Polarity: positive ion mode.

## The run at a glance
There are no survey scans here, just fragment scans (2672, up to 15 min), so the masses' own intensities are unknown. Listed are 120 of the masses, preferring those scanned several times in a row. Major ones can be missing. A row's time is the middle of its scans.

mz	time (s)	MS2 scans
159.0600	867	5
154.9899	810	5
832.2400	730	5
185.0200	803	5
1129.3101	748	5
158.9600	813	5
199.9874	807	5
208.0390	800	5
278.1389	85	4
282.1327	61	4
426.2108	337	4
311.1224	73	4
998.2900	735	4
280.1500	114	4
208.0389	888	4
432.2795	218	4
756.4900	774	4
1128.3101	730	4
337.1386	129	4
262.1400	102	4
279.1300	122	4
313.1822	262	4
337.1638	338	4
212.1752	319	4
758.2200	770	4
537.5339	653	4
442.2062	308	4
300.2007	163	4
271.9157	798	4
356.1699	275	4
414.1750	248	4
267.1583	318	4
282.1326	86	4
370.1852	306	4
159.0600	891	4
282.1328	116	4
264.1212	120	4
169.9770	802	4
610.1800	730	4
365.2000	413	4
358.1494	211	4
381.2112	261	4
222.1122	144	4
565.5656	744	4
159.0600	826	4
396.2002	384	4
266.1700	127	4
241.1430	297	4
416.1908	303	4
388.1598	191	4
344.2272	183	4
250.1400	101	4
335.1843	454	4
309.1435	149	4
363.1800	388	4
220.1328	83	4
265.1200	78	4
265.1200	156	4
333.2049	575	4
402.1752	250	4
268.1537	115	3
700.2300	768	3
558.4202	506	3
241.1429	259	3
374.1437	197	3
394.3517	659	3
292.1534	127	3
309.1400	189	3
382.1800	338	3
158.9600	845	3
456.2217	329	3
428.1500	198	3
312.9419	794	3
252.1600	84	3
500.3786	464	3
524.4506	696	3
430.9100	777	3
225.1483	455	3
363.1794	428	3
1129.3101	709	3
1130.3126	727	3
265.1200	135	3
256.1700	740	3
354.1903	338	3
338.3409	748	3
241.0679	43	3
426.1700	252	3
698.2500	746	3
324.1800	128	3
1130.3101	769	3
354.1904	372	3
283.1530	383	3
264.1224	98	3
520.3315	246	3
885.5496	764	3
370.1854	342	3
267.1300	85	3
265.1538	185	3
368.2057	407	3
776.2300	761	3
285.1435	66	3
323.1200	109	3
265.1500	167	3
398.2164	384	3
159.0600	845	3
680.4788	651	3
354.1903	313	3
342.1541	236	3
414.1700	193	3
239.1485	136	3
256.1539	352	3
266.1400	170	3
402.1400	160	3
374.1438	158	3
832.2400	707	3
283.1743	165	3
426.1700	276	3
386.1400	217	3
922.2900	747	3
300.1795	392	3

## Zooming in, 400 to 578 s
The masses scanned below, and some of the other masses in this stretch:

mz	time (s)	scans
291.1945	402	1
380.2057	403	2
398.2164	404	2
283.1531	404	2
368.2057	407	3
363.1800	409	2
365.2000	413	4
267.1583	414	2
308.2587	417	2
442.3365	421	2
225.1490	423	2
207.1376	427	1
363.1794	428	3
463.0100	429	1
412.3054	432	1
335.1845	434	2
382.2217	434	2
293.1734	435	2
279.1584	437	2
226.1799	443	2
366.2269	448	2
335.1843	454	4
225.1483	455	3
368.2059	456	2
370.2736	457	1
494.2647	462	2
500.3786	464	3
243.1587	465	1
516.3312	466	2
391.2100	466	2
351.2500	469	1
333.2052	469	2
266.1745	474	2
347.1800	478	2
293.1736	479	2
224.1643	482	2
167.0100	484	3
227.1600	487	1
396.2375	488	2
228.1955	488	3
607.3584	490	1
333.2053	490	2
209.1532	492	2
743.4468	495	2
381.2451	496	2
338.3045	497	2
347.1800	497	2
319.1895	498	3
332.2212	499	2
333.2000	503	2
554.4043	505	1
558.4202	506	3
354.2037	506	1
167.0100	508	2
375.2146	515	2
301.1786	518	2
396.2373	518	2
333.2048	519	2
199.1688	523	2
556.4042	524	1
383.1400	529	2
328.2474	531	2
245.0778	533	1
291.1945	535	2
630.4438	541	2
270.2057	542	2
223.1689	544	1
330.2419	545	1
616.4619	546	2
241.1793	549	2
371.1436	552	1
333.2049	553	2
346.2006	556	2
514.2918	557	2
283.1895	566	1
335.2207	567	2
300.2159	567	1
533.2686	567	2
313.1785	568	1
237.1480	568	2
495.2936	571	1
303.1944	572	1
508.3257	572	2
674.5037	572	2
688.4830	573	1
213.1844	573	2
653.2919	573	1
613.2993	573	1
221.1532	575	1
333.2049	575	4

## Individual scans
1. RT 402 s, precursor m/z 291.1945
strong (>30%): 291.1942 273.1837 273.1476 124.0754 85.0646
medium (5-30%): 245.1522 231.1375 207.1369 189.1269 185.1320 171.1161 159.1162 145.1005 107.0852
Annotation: The ion is C18H27O3+.
Annotated peaks: 85.0646 C5H9O+ | 107.0852 C8H11+ | 159.1162 C12H15+ | 171.1161 C13H15+ | 185.1320 C14H17+ | 189.1269 C13H17O+ | 207.1369 C13H19O2+ loss of C5H8O | 231.1375 C15H19O2+ loss of C3H8O | 245.1522 C16H21O2+ loss of C2H6O | 273.1837 C18H25O2+ loss of H2O | 291.1942 precursor

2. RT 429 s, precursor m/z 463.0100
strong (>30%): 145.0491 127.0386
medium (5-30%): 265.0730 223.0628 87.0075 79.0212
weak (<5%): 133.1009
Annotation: Small ions: 145.0491 C6H9O4+, 127.0386 C6H7O3+, 87.0075 C3H3O3+. Formula candidates: C15H15N2O11S2+, score 0.08. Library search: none.

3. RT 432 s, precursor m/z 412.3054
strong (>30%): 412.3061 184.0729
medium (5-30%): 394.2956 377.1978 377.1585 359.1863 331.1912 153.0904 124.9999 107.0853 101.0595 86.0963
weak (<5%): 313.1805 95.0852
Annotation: Losses from the precursor: H2O to 394.2956. Small ions: 107.0853 C8H11+, 101.0595 C5H9O2+, 86.0963 C5H12N+. No formula scored well. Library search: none.

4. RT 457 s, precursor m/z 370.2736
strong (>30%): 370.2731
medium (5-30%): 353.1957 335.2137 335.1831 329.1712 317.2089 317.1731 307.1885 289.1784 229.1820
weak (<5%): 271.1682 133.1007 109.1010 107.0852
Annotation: Small ions: 109.1010 C8H13+, 107.0852 C8H11+. No formula scored well. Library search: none.

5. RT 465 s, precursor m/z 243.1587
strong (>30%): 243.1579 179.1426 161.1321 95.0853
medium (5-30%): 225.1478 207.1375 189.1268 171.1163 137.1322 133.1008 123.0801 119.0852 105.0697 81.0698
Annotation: A weak lead: FA 13:2;O2, C13H22O4, [M+H]+.
Annotated peaks: 81.0698 C6H9+ | 95.0853 C7H11+ | 105.0697 C8H9+ | 119.0852 C9H11+ | 123.0801 C8H11O+ | 137.1322 C10H17+ | 161.1321 C12H17+ | 171.1163 C13H15+ | 179.1426 C12H19O+ loss of CH2O2 + H2O | 189.1268 C13H17O+ loss of 3 H2O | 207.1375 C13H19O2+ loss of 2 H2O | 225.1478 C13H21O3+ loss of H2O | 243.1579 precursor

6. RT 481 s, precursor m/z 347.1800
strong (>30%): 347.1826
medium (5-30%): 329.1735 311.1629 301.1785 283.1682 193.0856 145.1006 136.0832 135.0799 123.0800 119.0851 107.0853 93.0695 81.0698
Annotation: Small ions: 135.0799 C9H11O+, 123.0800 C8H11O+, 119.0851 C9H11+, 107.0853 C8H11+, 93.0695 C7H9+, 81.0698 C6H9+. No formula scored well. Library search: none.

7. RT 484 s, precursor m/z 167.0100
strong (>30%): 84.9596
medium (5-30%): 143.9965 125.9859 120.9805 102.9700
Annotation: Probably not a sample metabolite as such: calcium adduct ion, CaC3H8N2O2Na+.

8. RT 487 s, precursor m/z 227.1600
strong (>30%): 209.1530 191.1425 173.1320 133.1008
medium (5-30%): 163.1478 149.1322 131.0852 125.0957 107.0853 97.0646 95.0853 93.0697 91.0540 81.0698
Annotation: No formula scored well. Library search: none.

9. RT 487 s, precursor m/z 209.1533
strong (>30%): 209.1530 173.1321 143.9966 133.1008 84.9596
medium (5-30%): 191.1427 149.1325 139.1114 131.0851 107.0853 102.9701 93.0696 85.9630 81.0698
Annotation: C13H21O2+; most likely C13H20O2 as [M+H]+. No structure assigned.
Annotated peaks: 81.0698 C6H9+ | 93.0696 C7H9+ | 107.0853 C8H11+ | 131.0851 C10H11+ | 139.1114 C9H15O+ loss of C4H6O | 149.1325 C11H17+ loss of C2H4O2 | 173.1321 C13H17+ loss of 2 H2O | 191.1427 C13H19O+ loss of H2O | 209.1530 precursor
Structure candidates for C13H20O2 [M+H]+, most likely first: CC(=O)C=CC12OC1(C)CCCC2(C)C: 0.10 | CC(=O)C=CC1C(C)=CC(O)CC1(C)C: 0.06 | none of these: 0.84

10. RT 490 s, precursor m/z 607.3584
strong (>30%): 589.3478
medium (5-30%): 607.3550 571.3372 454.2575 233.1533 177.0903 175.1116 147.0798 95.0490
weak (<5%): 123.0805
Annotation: Losses from the precursor: H2O to 589.3478, 2 H2O to 571.3372. Small ions: 95.0490 C6H7O+. No formula scored well. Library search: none.

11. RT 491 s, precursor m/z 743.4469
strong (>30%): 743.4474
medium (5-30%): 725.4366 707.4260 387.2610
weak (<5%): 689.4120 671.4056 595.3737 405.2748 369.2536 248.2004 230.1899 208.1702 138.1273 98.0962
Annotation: Losses from the precursor: H2O to 725.4366, 2 H2O to 707.4260. Small ions: 138.1273 C9H16N+, 98.0962 C6H12N+. No formula scored well. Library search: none.

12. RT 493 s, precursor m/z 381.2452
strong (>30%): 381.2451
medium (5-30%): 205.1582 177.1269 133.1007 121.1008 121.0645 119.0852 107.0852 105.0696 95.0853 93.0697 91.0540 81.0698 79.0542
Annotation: Formula candidates: C22H37O3S+, score 0.53. Assuming C22H37O3S+: assigned ions: 205.1582 C14H21O+, 177.1269 C12H17O+, 121.0645 C8H9O+, 119.0852 C9H11+, 107.0852 C8H11+, 105.0696 C8H9+, 95.0853 C7H11+, 93.0697 C7H9+, 91.0540 C7H7+, 81.0698 C6H9+, 79.0542 C6H7+. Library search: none.

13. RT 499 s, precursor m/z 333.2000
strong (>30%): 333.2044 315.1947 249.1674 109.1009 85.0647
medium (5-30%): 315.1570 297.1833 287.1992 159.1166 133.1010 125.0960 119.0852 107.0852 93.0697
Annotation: Small ions: 159.1166 C12H15+, 125.0960 C8H13O+, 119.0852 C9H11+, 109.1009 C8H13+, 107.0852 C8H11+, 93.0697 C7H9+, 85.0647 C5H9O+. No formula scored well. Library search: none.

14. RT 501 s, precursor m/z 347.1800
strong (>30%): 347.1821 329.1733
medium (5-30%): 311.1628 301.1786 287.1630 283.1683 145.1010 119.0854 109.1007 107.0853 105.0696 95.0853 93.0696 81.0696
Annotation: Small ions: 119.0854 C9H11+, 109.1007 C8H13+, 107.0853 C8H11+, 105.0696 C8H9+, 95.0853 C7H11+, 93.0696 C7H9+, 81.0696 C6H9+. No formula scored well. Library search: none.

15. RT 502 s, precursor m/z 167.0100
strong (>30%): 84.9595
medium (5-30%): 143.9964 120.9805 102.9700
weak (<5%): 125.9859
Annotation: Probably not a sample metabolite as such: calcium adduct ion, CaC3H8N2O2Na+.

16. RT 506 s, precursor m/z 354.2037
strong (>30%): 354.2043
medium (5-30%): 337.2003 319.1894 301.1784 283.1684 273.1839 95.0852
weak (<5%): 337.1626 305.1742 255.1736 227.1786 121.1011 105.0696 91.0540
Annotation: Ion formula probably C20H29NNaO3+. This ion alone may not settle the call.
Annotated peaks: 91.0540 C7H7+ | 95.0852 C7H11+ | 105.0696 C8H9+ | 227.1786 C17H23+ | 255.1736 C18H23O+ loss of C2H6NNaO2 | 273.1839 C18H25O2+ loss of C2H4NNaO | 283.1684 C19H23O2+ | 301.1784 C19H25O3+ loss of CH4NNa | 337.2003 C20H28NNaO2+• | 354.2043 precursor

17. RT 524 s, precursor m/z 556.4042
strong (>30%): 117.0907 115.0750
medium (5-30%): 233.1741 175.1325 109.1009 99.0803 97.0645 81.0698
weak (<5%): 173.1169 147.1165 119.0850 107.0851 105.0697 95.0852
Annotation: C27H58NO10+; most likely C27H54O10 as [M+NH4]+. No structure assigned. This scan alone may not settle the call.
Annotated peaks: 81.0698 C6H9+ | 97.0645 C6H9O+ | 99.0803 C6H11O+ | 105.0697 C8H9+ | 109.1009 C8H13+ | 115.0750 C6H11O2+ | 117.0907 C6H13O2+ | 175.1325 C9H19O3+ | 233.1741 C12H25O4+

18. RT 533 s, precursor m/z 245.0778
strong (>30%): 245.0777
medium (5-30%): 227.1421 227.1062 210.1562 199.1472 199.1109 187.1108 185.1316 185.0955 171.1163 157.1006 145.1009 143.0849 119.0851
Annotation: Ion formula probably C12H14NaO4+.

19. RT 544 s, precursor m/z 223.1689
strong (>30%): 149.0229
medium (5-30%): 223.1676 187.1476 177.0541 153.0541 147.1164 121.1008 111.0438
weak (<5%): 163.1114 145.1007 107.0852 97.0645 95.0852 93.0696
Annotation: The ion is C14H23O2+. Some main peaks are unassigned, so the spectrum may be mixed.

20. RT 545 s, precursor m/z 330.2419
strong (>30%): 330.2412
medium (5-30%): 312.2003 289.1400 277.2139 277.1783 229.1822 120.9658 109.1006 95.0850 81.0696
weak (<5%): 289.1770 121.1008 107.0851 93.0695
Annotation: Ion formula probably C21H32NO2+.
Annotated peaks: 81.0696 C6H9+ | 93.0695 C7H9+ | 95.0850 C7H11+ | 107.0851 C8H11+ | 109.1006 C8H13+ | 229.1822 C16H23N+• | 330.2412 precursor
Structure candidates, most likely first: dydrogesterone, CC(=O)C1CCC2C3C=CC4=CC(=O)CCC4(C)C3CCC12C as [M+NH4]+: 0.25 | Androisoxazole, CC12Cc3conc3CC1CCC1C2CCC2(C)C1CCC2(C)O as [M+H]+: 0.06 | none of these: 0.69

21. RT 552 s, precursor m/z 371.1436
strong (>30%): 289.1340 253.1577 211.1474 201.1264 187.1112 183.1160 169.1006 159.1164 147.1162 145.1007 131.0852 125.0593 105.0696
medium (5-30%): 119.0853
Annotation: Small ions: 169.1006 C13H13+, 159.1164 C12H15+, 147.1162 C11H15+, 131.0852 C10H11+, 125.0593 C7H9O2+, 119.0853 C9H11+, 105.0696 C8H9+. No formula scored well. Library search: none.

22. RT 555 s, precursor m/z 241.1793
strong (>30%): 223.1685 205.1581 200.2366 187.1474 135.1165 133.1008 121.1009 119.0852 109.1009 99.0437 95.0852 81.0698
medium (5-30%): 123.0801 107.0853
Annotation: C14H25O3+; most likely C14H24O3 as [M+H]+. No structure assigned.
Annotated peaks: 81.0698 C6H9+ | 95.0852 C7H11+ | 99.0437 C5H7O2+ | 107.0853 C8H11+ | 109.1009 C8H13+ | 119.0852 C9H11+ | 123.0801 C8H11O+ | 135.1165 C10H15+ | 187.1474 C14H19+ loss of 3 H2O | 205.1581 C14H21O+ loss of 2 H2O | 223.1685 C14H23O2+ loss of H2O

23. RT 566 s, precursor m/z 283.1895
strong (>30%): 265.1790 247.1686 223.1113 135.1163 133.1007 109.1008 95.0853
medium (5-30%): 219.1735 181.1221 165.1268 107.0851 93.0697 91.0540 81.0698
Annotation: The ion is C16H27O4+.
Annotated peaks: 81.0698 C6H9+ | 91.0540 C7H7+ | 93.0697 C7H9+ | 95.0853 C7H11+ | 107.0851 C8H11+ | 109.1008 C8H13+ | 135.1163 C10H15+ | 165.1268 C11H17O+ | 181.1221 C11H17O2+ | 219.1735 C15H23O+ loss of CH2O2 + H2O | 247.1686 C16H23O2+ loss of 2 H2O | 265.1790 C16H25O3+ loss of H2O

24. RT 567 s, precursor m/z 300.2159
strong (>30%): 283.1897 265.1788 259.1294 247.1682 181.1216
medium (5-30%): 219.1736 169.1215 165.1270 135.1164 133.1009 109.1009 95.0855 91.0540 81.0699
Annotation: C16H30NO4+; most likely C16H26O4 as [M+NH4]+. No structure assigned.
Annotated peaks: 81.0699 C6H9+ | 91.0540 C7H7+ | 95.0855 C7H11+ | 109.1009 C8H13+ | 135.1164 C10H15+ | 165.1270 C11H17O+ | 169.1215 C10H17O2+ | 181.1216 C11H17O2+ | 219.1736 C15H23O+ | 247.1682 C16H23O2+ loss of 2 H2O + NH3 | 265.1788 C16H25O3+ loss of H2O + NH3 | 283.1897 C16H27O4+ loss of NH3

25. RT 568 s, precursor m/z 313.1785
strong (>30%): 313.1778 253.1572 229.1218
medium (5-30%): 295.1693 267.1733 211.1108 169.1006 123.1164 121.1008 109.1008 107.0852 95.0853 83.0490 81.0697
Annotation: The ion is C20H25O3+.
Annotated peaks: 81.0697 C6H9+ | 83.0490 C5H7O+ | 95.0853 C7H11+ | 107.0852 C8H11+ | 109.1008 C8H13+ | 123.1164 C9H15+ | 169.1006 C13H13+ | 211.1108 C15H15O+ | 229.1218 C15H17O2+ loss of C5H8O | 253.1572 C18H21O+ loss of C2H4O2 | 267.1733 C19H23O+ loss of CH2O2 | 295.1693 C20H23O2+ loss of H2O | 313.1778 precursor

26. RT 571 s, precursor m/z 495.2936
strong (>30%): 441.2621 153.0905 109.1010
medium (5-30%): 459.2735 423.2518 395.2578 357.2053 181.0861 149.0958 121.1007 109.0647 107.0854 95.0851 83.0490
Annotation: The ion is C27H43O8+.
Annotated peaks: 83.0490 C5H7O+ | 95.0851 C7H11+ | 107.0854 C8H11+ | 109.0647 C7H9O+ | 109.1010 C8H13+ | 149.0958 C10H13O+ | 153.0905 C9H13O2+ | 181.0861 C10H13O3+ | 395.2578 C26H35O3+ | 423.2518 C27H35O4+ | 441.2621 C27H37O5+ loss of 3 H2O | 459.2735 C27H39O6+ loss of 2 H2O

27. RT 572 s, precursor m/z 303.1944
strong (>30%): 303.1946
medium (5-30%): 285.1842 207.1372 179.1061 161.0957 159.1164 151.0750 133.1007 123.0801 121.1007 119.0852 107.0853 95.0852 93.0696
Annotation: The ion is C19H27O3+.
Annotated peaks: 93.0696 C7H9+ | 95.0852 C7H11+ | 107.0853 C8H11+ | 119.0852 C9H11+ | 123.0801 C8H11O+ | 151.0750 C9H11O2+ | 159.1164 C12H15+ | 161.0957 C11H13O+ | 179.1061 C11H15O2+ | 207.1372 C13H19O2+ loss of C6H8O | 285.1842 C19H25O2+ loss of H2O | 303.1946 precursor

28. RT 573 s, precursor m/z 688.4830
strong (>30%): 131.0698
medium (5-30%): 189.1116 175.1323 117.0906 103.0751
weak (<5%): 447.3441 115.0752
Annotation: C33H70NO13+; most likely C33H66O13 as [M+NH4]+. No structure assigned.
Annotated peaks: 103.0751 C5H11O2+ | 117.0906 C6H13O2+ | 131.0698 C6H11O3+ | 175.1323 C9H19O3+ | 189.1116 C9H17O4+
Structure candidates for C33H66O13 [M+NH4]+, most likely first: CC(O)COC(C)COC(C)COC(C)COC(C)COC(C)COC(C)COC(C)COC(C)COC(C)COC(C)C(=O)O (in silico): 0.12 | CC(O)COC(C)COC(C)COC(C)COC(C)COC(C)COC(C)COC(C)COC(C)COC(C)COCCC(=O)O: 0.06 | none of these: 0.82

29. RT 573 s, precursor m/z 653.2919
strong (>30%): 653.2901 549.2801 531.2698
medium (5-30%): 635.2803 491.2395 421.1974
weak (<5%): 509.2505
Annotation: C34H46NaO11+; most likely C34H46O11 as [M+Na]+. No structure assigned.
Annotated peaks: 421.1974 C24H30NaO5+ | 491.2395 C28H36NaO6+ | 531.2698 C31H40NaO6+ | 549.2801 C31H42NaO7+ | 635.2803 C34H44NaO10+ loss of H2O | 653.2901 precursor

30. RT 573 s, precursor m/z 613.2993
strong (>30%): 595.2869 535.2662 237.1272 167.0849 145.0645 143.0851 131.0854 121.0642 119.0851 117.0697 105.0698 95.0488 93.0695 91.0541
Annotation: C34H45O10+; most likely C34H44O10 as [M+H]+. No structure assigned.
Annotated peaks: 91.0541 C7H7+ | 93.0695 C7H9+ | 95.0488 C6H7O+ | 105.0698 C8H9+ | 117.0697 C9H9+ | 119.0851 C9H11+ | 121.0642 C8H9O+ | 131.0854 C10H11+ | 143.0851 C11H11+ | 145.0645 C10H9O+ | 167.0849 C13H11+ | 237.1272 C17H17O+ | 535.2662 C32H39O7+ loss of C2H6O3 | 595.2869 C34H43O9+ loss of H2O

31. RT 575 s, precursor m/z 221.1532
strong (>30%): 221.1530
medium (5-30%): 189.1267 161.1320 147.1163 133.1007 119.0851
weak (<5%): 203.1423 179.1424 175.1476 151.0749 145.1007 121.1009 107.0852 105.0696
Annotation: The ion is C14H21O2+.
Annotated peaks: 105.0696 C8H9+ | 107.0852 C8H11+ | 119.0851 C9H11+ | 147.1163 C11H15+ loss of C3H6O2 | 151.0749 C9H11O2+ loss of C5H10 | 161.1320 C12H17+ loss of C2H4O2 | 175.1476 C13H19+ loss of CH2O2 | 179.1424 C12H19O+ loss of C2H2O | 189.1267 C13H17O+ loss of CH4O | 203.1423 C14H19O+ loss of H2O | 221.1530 precursor

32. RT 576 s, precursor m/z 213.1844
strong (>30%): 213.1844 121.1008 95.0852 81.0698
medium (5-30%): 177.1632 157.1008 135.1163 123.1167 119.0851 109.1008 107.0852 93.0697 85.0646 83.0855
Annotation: The ion is C13H25O2+.
Annotated peaks: 81.0698 C6H9+ | 83.0855 C6H11+ | 85.0646 C5H9O+ | 93.0697 C7H9+ | 95.0852 C7H11+ | 107.0852 C8H11+ | 109.1008 C8H13+ | 123.1167 C9H15+ loss of C4H10O2 | 135.1163 C10H15+ | 177.1632 C13H21+ loss of 2 H2O | 213.1844 precursor

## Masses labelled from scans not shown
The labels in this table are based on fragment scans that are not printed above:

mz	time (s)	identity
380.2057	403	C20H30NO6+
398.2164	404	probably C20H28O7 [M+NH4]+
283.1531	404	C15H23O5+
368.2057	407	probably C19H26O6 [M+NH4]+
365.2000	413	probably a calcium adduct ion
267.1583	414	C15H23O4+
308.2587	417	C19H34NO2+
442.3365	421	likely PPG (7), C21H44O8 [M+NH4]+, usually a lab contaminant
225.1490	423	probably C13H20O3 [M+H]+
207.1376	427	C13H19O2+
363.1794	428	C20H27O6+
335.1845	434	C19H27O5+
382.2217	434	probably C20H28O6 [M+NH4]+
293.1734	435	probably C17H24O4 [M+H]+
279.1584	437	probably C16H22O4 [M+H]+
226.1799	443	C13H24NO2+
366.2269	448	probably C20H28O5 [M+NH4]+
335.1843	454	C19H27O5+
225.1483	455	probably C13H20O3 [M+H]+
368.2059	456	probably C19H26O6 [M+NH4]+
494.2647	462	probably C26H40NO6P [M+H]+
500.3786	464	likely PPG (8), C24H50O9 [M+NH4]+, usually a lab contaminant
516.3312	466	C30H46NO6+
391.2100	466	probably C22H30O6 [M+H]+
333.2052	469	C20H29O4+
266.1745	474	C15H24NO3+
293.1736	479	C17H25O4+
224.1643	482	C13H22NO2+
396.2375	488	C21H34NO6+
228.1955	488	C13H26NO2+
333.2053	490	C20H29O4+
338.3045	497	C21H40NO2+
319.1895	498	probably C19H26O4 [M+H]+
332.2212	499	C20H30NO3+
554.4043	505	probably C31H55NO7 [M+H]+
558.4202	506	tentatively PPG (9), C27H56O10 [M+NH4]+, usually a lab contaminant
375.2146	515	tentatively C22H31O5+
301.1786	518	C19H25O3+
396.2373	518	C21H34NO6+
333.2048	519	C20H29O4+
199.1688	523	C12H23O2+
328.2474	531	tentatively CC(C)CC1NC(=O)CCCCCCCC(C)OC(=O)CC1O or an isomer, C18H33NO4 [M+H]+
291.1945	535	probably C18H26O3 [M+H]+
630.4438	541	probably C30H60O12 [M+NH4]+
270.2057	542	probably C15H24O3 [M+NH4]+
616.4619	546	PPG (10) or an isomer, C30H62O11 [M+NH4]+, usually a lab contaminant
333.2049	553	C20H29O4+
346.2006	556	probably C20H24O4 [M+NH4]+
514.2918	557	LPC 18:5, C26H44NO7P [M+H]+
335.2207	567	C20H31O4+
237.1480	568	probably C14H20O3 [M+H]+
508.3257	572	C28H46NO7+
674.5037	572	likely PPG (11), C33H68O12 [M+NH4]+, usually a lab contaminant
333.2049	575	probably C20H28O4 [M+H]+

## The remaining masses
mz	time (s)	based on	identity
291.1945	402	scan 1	C18H27O3+
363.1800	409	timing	probably [M+H-H2O]+ of the molecule that gives 398.2164 (C20H28O7)
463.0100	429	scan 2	unknown
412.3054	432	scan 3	unknown
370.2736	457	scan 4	unknown
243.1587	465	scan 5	tentatively FA 13:2;O2, C13H22O4 [M+H]+
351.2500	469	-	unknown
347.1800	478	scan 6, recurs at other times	unknown (perhaps background, or a peak's tail)
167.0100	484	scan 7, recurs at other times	probably a calcium adduct ion (perhaps background, or a peak's tail)
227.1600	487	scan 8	unknown
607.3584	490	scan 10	unknown
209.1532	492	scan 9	probably C13H20O2 [M+H]+
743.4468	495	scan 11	unknown
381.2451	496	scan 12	unknown
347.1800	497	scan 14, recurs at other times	unknown (perhaps background, or a peak's tail)
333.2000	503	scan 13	unknown
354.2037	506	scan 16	tentatively C20H29NNaO3+
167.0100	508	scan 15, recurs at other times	probably a calcium adduct ion (perhaps background, or a peak's tail)
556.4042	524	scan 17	probably C27H54O10 [M+NH4]+
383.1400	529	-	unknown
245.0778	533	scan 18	tentatively C12H14NaO4+
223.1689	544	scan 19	probably C14H23O2+ (the spectrum may be mixed)
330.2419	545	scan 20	tentatively C21H32NO2+
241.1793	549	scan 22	probably C14H24O3 [M+H]+
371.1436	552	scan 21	unknown
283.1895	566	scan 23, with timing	probably [M+H]+ of the molecule that gives 300.2159 (C16H26O4)
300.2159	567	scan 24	probably C16H26O4 [M+NH4]+
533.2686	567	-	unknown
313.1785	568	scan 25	C20H25O3+
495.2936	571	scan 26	C27H43O8+
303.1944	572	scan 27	C19H27O3+
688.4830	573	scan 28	probably C33H66O13 [M+NH4]+
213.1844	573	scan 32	C13H25O2+
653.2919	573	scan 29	probably C34H46O11 [M+Na]+
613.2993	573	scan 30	probably C34H44O10 [M+H]+
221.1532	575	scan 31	C14H21O2+

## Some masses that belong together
- At 404 s, 2 masses probably come from one molecule, C20H28O7: 398.2164 [M+NH4]+ and 363.1800 [M+H-H2O]+.
- At 567 s, 2 masses probably come from one molecule, C16H26O4: 300.2159 [M+NH4]+ and 283.1895 [M+H]+.